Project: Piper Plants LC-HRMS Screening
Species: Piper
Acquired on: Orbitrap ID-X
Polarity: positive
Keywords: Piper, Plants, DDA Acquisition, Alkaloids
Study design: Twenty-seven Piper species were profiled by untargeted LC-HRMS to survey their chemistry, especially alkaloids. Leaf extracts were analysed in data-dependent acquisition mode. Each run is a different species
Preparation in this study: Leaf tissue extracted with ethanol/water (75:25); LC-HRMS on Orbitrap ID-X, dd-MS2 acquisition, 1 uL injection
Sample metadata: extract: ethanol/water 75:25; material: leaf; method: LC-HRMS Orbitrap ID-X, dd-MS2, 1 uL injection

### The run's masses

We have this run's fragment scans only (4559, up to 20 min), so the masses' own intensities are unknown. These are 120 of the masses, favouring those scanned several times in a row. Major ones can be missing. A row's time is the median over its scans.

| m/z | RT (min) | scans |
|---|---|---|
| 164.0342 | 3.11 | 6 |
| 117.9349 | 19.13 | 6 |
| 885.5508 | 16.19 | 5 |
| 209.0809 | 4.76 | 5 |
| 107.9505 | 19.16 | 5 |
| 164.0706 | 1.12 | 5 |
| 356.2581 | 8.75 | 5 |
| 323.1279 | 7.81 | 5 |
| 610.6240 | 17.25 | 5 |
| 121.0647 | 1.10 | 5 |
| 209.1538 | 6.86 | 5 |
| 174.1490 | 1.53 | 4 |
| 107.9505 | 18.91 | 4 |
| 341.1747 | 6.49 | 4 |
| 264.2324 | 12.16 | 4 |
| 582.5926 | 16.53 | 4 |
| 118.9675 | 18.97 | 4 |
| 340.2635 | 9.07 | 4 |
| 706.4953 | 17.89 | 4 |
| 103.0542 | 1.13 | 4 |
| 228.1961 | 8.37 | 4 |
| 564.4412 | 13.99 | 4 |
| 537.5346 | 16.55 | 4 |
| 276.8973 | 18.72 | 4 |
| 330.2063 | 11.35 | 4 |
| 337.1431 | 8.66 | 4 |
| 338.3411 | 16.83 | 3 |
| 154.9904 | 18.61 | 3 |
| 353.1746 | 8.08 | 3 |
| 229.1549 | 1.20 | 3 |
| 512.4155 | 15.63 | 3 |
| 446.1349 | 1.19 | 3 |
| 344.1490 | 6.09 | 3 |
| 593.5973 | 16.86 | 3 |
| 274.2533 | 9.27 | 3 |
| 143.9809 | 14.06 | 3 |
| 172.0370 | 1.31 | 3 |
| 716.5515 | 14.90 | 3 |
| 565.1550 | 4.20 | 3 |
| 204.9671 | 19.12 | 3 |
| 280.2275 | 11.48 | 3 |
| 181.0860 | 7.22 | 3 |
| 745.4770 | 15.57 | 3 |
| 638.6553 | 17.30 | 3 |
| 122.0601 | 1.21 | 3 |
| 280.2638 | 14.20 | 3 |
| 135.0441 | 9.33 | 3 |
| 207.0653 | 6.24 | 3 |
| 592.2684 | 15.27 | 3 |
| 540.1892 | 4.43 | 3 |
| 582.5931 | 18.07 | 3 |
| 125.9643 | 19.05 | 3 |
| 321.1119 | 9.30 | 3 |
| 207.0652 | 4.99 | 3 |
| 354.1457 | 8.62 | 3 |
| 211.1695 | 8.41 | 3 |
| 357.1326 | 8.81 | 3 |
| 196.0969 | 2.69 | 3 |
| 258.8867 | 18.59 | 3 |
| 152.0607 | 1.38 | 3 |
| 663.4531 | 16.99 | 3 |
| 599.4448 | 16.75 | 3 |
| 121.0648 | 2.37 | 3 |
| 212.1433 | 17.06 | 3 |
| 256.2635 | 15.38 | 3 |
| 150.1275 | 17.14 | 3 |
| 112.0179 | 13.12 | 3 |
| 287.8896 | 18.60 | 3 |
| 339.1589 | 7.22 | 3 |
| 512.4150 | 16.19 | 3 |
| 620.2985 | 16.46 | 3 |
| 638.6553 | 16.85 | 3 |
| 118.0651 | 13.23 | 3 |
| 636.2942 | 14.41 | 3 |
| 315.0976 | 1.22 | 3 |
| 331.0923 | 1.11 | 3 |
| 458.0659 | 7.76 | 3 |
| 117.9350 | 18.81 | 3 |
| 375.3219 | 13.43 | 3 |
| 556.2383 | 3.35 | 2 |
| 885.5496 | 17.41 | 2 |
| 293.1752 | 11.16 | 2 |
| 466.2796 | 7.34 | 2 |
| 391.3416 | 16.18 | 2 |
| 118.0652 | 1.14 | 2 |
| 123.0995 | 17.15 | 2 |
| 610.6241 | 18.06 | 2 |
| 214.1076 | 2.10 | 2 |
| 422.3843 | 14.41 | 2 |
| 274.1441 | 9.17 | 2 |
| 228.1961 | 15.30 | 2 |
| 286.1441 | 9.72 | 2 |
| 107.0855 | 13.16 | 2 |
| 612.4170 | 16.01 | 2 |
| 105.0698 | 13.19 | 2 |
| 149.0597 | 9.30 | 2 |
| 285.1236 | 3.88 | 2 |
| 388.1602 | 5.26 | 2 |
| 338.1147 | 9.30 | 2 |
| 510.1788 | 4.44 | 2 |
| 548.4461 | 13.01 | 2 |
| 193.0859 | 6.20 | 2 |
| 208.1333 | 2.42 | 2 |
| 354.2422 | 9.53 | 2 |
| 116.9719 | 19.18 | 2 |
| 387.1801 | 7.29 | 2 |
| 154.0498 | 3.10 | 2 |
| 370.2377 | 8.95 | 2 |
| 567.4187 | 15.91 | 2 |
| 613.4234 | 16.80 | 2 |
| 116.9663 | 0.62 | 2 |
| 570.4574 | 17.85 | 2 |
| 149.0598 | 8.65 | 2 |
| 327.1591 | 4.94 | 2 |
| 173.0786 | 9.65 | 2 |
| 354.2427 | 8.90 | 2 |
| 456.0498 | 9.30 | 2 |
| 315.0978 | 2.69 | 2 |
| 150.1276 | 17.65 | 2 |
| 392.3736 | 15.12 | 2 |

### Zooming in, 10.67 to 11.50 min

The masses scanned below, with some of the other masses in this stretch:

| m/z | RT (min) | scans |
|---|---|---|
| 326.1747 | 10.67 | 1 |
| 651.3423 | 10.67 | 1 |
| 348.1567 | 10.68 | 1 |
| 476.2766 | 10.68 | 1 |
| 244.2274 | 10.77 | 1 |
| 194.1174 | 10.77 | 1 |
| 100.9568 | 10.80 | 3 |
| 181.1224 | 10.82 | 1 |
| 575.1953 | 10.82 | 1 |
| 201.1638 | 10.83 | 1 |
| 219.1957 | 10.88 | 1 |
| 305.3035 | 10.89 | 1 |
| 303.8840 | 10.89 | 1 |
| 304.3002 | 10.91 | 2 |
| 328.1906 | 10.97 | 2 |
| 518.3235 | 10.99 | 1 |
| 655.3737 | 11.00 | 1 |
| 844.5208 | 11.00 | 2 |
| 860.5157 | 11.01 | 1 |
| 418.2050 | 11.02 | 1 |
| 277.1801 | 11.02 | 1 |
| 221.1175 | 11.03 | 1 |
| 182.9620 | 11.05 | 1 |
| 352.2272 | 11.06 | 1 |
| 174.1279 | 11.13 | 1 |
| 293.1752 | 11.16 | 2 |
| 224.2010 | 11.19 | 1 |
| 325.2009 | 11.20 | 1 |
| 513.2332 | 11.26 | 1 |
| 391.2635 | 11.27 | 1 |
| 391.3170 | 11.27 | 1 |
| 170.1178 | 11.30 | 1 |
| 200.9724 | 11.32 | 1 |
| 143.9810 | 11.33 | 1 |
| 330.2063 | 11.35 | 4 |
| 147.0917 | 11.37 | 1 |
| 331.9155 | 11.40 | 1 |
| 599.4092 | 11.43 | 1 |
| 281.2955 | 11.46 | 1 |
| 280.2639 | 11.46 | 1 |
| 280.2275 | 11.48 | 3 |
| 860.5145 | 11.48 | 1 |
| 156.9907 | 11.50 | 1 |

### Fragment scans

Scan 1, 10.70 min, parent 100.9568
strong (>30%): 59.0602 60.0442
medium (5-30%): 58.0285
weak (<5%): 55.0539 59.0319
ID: No confident match or formula.

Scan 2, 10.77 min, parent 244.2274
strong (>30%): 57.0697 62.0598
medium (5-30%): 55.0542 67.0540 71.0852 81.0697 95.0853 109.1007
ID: N-lauroylethanolamine, C14H29NO2, [M+H]+, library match (level 2). SMILES CCCCCCCCCCCC(=O)NCCO In shorthand, NAE 12:0. Branching and double-bond position are not determined by this spectrum. Belongs to Organic nitrogen compounds / Organonitrogen compounds.
Peak formulas, by exact mass: 109.1007 = C8H13+; 95.0853 = C7H11+; 81.0697 = C6H9+; 71.0852 = C5H11+; 67.0540 = C5H7+; 62.0598 = C2H8NO+; 57.0697 = C4H9+

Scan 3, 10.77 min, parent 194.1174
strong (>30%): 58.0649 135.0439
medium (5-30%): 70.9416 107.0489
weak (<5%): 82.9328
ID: Tentatively (4-carboxyphenyl)methyl-trimethylazanium, C[N+](C)(C)Cc1ccc(C(=O)O)cc1 or a related isomer (C11H16NO2, [M]+). Estimated probability 0.52.
Peak formulas, by exact mass: 135.0439 = C8H7O2+; 107.0489 = C7H7O+; 58.0649 = C3H8N+
Ranked candidates for C11H16NO2 [M]+: (4-carboxyphenyl)methyl-trimethylazanium, C[N+](C)(C)Cc1ccc(C(=O)O)cc1: 0.48; (3-carboxyphenyl)methyl-trimethylazanium, C[N+](C)(C)Cc1cccc(C(=O)O)c1: 0.06; not listed: 0.46

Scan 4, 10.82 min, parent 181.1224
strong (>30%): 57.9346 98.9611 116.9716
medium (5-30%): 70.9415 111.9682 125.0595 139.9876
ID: The ion is C11H17O2+. A better scan would help confirm this. Much of the strong signal is not assigned to this ion.

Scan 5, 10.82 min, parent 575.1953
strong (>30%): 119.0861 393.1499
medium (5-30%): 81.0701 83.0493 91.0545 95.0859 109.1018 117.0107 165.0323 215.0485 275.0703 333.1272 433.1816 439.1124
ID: By mass alone: 95.0859 C7H11+, 91.0545 C7H7+, 83.0493 C5H7O+, 81.0701 C6H9+.

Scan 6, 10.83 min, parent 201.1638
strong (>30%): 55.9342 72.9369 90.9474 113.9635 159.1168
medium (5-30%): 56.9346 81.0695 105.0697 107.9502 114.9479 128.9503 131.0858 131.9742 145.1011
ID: Ion formula probably C15H21+. Much of the strong signal is not assigned to this ion.

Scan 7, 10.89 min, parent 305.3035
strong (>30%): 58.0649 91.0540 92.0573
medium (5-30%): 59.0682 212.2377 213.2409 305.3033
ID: [M]+ of C21H38N; probably Benzododecinium, CCCCCCCCCCCC[N+](C)(C)Cc1ccccc1 or a near isomer. Estimated probability 0.89. Class: Benzene and substituted derivatives. What was isolated is the M+1 isotope of that ion.

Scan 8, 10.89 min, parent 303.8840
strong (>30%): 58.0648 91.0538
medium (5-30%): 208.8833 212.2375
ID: Likely inorganic or metal-containing ion. A better scan would help confirm this. Estimated probability 0.78.

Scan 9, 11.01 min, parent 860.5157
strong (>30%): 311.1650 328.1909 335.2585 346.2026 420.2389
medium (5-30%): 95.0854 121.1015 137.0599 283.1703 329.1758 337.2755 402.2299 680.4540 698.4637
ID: Losses from the precursor: C6H10O5 to 698.4637. By mass alone: 137.0599 C8H9O2+, 121.1015 C9H13+, 95.0854 C7H11+.

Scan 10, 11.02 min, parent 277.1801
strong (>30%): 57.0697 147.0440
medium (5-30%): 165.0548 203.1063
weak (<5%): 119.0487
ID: The ion is C17H25O3+. Estimated probability 0.95.
Peak formulas, by exact mass: 203.1063 = C13H15O2+; 165.0548 = C9H9O3+; 147.0440 = C9H7O2+; 119.0487 = C8H7O+; 57.0697 = C4H9+

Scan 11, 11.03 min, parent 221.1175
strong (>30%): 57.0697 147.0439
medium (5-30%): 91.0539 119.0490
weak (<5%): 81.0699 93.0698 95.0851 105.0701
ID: The ion is C13H17O3+. Estimated probability 1.00.
Peak formulas, by exact mass: 147.0439 = C9H7O2+; 119.0490 = C8H7O+; 105.0701 = C8H9+; 95.0851 = C7H11+; 93.0698 = C7H9+; 91.0539 = C7H7+; 81.0699 = C6H9+; 57.0697 = C4H9+

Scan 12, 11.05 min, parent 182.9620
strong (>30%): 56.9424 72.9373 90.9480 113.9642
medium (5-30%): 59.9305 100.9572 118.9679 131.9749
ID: Likely inorganic or metal-containing ion. Estimated probability 0.80.

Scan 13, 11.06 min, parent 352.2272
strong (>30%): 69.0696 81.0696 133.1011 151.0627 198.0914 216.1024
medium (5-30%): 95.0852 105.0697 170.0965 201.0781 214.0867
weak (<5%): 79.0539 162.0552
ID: Likely formula C23H29NO2 ([M+H]+, ion C23H30NO2+). Estimated probability 0.83.
Peak formulas, by exact mass: 216.1024 = C13H14NO2+; 214.0867 = C13H12NO2+; 198.0914 = C13H12NO+; 170.0965 = C12H12N+; 162.0552 = C9H8NO2+; 151.0627 = C8H9NO2+•; 133.1011 = C10H13+; 105.0697 = C8H9+; 95.0852 = C7H11+; 81.0696 = C6H9+; 79.0539 = C6H7+; 69.0696 = C5H9+

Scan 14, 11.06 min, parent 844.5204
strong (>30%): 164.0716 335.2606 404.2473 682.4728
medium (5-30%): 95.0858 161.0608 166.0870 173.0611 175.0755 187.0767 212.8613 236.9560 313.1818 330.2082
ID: By mass alone: 95.0858 C7H11+.

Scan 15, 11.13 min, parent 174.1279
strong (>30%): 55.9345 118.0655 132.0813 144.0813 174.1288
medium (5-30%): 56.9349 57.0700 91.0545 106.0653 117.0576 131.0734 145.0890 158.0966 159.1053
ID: Likely formula C12H15N ([M+H]+, ion C12H16N+). Estimated probability 0.80.
Peak formulas, by exact mass: 174.1288 = precursor; 158.0966 = C11H12N+; 145.0890 = C10H11N+•; 144.0813 = C10H10N+; 132.0813 = C9H10N+; 131.0734 = C9H9N+•; 118.0655 = C8H8N+; 117.0576 = C8H7N+•; 106.0653 = C7H8N+; 91.0545 = C7H7+; 57.0700 = C4H9+
Ranked candidates for C12H15N [M+H]+: 2,2,4-Trimethyl-1,2-dihydroquinoline, CC1=CC(C)(C)Nc2ccccc21: 0.45; 2,2,3-trimethyl-1H-quinoline, CC1=Cc2ccccc2NC1(C)C: 0.06; not listed: 0.49

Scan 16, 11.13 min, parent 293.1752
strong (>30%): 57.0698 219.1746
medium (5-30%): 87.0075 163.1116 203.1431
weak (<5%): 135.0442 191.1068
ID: Likely formula C17H24O4 ([M+H]+, ion C17H25O4+). Estimated probability 0.99.
Peak formulas, by exact mass: 219.1746 = C15H23O+; 203.1431 = C14H19O+; 191.1068 = C12H15O2+; 163.1116 = C11H15O+; 135.0442 = C8H7O2+; 87.0075 = C3H3O3+; 57.0698 = C4H9+
Ranked candidates for C17H24O4 [M+H]+: 3-(3,5-ditert-butyl-4-hydroxyphenyl)-2-oxopropanoic acid, CC(C)(C)c1cc(CC(=O)C(=O)O)cc(C(C)(C)C)c1O: 0.48; not listed: 0.52

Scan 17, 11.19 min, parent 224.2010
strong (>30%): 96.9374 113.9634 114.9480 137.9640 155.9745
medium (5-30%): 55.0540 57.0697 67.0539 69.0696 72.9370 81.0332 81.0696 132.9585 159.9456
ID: The ion is C14H26NO+. Much of the strong signal is not assigned to this ion.

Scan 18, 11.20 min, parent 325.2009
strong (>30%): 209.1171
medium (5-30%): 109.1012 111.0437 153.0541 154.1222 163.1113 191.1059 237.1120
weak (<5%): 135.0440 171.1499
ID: Likely formula C18H28O5 ([M+H]+, ion C18H29O5+). Estimated probability 0.77.
Peak formulas, by exact mass: 237.1120 = C13H17O4+; 209.1171 = C12H17O3+; 191.1059 = C12H15O2+; 163.1113 = C11H15O+; 153.0541 = C8H9O3+; 135.0440 = C8H7O2+; 111.0437 = C6H7O2+; 109.1012 = C8H13+

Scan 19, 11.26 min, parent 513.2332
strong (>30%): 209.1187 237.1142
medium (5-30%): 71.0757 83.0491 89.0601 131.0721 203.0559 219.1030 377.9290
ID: By mass alone: 89.0601 C4H9O2+, 83.0491 C5H7O+.

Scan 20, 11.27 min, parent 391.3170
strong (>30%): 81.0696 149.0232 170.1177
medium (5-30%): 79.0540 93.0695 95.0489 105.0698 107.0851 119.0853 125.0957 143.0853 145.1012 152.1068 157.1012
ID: By mass alone: 170.1177 C9H16NO2+, 157.1012 C12H13+, 152.1068 C9H14NO+, 145.1012 C11H13+, 143.0853 C11H11+, 125.0957 C8H13O+, 119.0853 C9H11+, 107.0851 C8H11+, 105.0698 C8H9+, 95.0489 C6H7O+, 93.0695 C7H9+, 81.0696 C6H9+, 79.0540 C6H7+.

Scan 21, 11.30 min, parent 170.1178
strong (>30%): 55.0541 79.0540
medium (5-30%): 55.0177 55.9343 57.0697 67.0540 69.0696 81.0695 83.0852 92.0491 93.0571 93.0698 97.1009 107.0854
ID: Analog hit: Azelaic acid | O=C(O)CCCCCCCC(=O)O | [M+H-H2O]+ | delta -0.9840 | +HN -O. That gives C9H16NO2+. The link is tentative.
Peak formulas, by exact mass: 107.0854 = C8H11+; 97.1009 = C7H13+; 93.0698 = C7H9+; 83.0852 = C6H11+; 81.0695 = C6H9+; 79.0540 = C6H7+; 69.0696 = C5H9+; 67.0540 = C5H7+; 55.0541 = C4H7+; 55.0177 = C3H3O+

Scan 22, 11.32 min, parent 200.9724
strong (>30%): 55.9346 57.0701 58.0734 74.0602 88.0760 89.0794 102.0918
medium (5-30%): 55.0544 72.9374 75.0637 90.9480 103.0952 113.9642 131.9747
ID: Likely iron adduct ion: FeC5H7NO4+. A better scan would help confirm this. Estimated probability 0.94.

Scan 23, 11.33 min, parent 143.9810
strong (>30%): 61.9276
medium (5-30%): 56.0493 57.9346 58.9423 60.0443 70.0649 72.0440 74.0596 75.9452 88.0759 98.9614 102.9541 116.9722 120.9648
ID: Likely inorganic or metal-containing ion. Estimated probability 0.80.

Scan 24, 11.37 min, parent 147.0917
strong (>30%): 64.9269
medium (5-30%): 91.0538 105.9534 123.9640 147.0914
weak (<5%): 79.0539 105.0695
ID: The ion is C9H11N2+. A better scan would help confirm this. Much of the strong signal is not assigned to this ion.

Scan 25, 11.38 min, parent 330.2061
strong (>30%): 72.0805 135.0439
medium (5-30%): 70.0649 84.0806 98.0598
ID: [M+H]+ of C20H27NO3; best candidate, uncertain: Piperamide-C9:1, O=C(CCCCCCC=Cc1ccc2c(c1)OCO2)N1CCCC1. Estimated probability 0.66. Class: Benzodioxoles.
Peak formulas, by exact mass: 135.0439 = C8H7O2+; 98.0598 = C5H8NO+; 84.0806 = C5H10N+; 72.0805 = C4H10N+; 70.0649 = C4H8N+
Ranked candidates for C20H27NO3 [M+H]+: Piperamide-C9:1, O=C(CCCCCCC=Cc1ccc2c(c1)OCO2)N1CCCC1: 0.66; not listed: 0.34

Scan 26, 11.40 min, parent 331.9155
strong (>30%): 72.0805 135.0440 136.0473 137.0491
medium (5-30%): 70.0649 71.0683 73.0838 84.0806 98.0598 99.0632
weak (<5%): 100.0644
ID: By mass alone: 98.0598 C5H8NO+, 84.0806 C5H10N+, 72.0805 C4H10N+, 70.0649 C4H8N+. Commonly read as 70.0649 (proline immonium), though other structures fit.

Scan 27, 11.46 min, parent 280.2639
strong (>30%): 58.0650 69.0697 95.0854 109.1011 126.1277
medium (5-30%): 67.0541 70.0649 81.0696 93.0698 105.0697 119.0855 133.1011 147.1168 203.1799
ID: Ion formula probably C18H34NO+. Estimated probability 0.70.
Peak formulas, by exact mass: 203.1799 = C15H23+; 147.1168 = C11H15+; 133.1011 = C10H13+; 126.1277 = C8H16N+; 119.0855 = C9H11+; 109.1011 = C8H13+; 105.0697 = C8H9+; 95.0854 = C7H11+; 93.0698 = C7H9+; 81.0696 = C6H9+; 70.0649 = C4H8N+; 69.0697 = C5H9+; 67.0541 = C5H7+; 58.0650 = C3H8N+

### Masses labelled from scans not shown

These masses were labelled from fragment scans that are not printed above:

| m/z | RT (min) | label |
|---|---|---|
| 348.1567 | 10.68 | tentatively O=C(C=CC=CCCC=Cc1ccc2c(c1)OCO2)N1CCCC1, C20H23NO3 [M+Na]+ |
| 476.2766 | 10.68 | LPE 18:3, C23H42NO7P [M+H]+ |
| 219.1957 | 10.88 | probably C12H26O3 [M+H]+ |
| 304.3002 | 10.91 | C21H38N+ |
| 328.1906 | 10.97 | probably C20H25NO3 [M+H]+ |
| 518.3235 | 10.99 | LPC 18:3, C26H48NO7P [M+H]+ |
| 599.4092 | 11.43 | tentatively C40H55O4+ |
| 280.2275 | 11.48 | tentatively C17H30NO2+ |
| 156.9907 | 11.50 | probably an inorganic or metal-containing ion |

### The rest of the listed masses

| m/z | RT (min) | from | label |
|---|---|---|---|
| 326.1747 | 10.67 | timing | probably [M+H]+ of the molecule that gives 348.1567 (tentatively O=C(C=CC=CCCC=Cc1ccc2c(c1)OCO2)N1CCCC1) |
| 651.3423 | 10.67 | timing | probably [2M+H]+ of the molecule that gives 348.1567 (tentatively O=C(C=CC=CCCC=Cc1ccc2c(c1)OCO2)N1CCCC1) |
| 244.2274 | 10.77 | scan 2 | putatively N-lauroylethanolamine or an isomer, C14H29NO2 [M+H]+ |
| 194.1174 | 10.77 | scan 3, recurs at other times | tentatively (4-carboxyphenyl)methyl-trimethylazanium or an isomer, C11H16NO2 [M]+, usually a lab contaminant (perhaps background, or a peak's tail) |
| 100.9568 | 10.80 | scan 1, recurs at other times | unknown (perhaps background, or a peak's tail) |
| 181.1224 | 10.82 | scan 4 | probably C11H17O2+ (the spectrum may be mixed) |
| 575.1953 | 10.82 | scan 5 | unknown |
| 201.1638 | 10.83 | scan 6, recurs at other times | tentatively C15H21+ (the spectrum may be mixed) (perhaps background, or a peak's tail) |
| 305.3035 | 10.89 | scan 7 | perhaps an isotope peak of C21H38N+ |
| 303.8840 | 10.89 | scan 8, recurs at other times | probably an inorganic or metal-containing ion (perhaps background, or a peak's tail) |
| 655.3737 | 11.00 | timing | probably [2M+H]+ of the molecule that gives 328.1906 (C20H25NO3) |
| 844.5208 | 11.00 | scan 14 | unknown |
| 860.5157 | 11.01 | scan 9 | unknown |
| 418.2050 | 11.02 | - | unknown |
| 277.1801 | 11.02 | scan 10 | C17H25O3+ |
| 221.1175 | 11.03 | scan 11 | C13H17O3+ |
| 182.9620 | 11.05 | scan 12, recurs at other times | probably an inorganic or metal-containing ion (perhaps background, or a peak's tail) |
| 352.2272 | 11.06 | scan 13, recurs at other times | probably C23H29NO2 [M+H]+ (perhaps background, or a peak's tail) |
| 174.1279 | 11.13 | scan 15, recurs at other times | probably C12H15N [M+H]+ (perhaps background, or a peak's tail) |
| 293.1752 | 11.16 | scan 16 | probably C17H24O4 [M+H]+ |
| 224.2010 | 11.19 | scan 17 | probably C14H26NO+ (the spectrum may be mixed) |
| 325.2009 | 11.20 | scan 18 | probably C18H28O5 [M+H]+ |
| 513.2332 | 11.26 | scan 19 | unknown |
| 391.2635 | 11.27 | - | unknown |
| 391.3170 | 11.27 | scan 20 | unknown |
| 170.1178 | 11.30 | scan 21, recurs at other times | C9H16NO2+ (perhaps background, or a peak's tail) |
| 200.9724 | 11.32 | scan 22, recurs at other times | probably an iron adduct ion (perhaps background, or a peak's tail) |
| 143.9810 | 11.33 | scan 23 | probably an inorganic or metal-containing ion |
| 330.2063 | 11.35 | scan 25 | tentatively Piperamide-C9:1, C20H27NO3 [M+H]+ |
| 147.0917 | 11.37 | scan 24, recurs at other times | probably C9H11N2+ (the spectrum may be mixed) (perhaps background, or a peak's tail) |
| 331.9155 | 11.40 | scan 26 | unknown |
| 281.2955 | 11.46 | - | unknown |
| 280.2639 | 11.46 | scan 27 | tentatively C18H34NO+ |
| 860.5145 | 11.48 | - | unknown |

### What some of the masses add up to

- At 10.68 min, 3 masses probably come from one molecule, tentatively O=C(C=CC=CCCC=Cc1ccc2c(c1)OCO2)N1CCCC1 (C20H23NO3): 348.1567 [M+Na]+, 326.1747 [M+H]+ and 651.3423 [2M+H]+.
- At 10.97 min, 2 masses probably come from one molecule, C20H25NO3: 328.1906 [M+H]+ and 655.3737 [2M+H]+.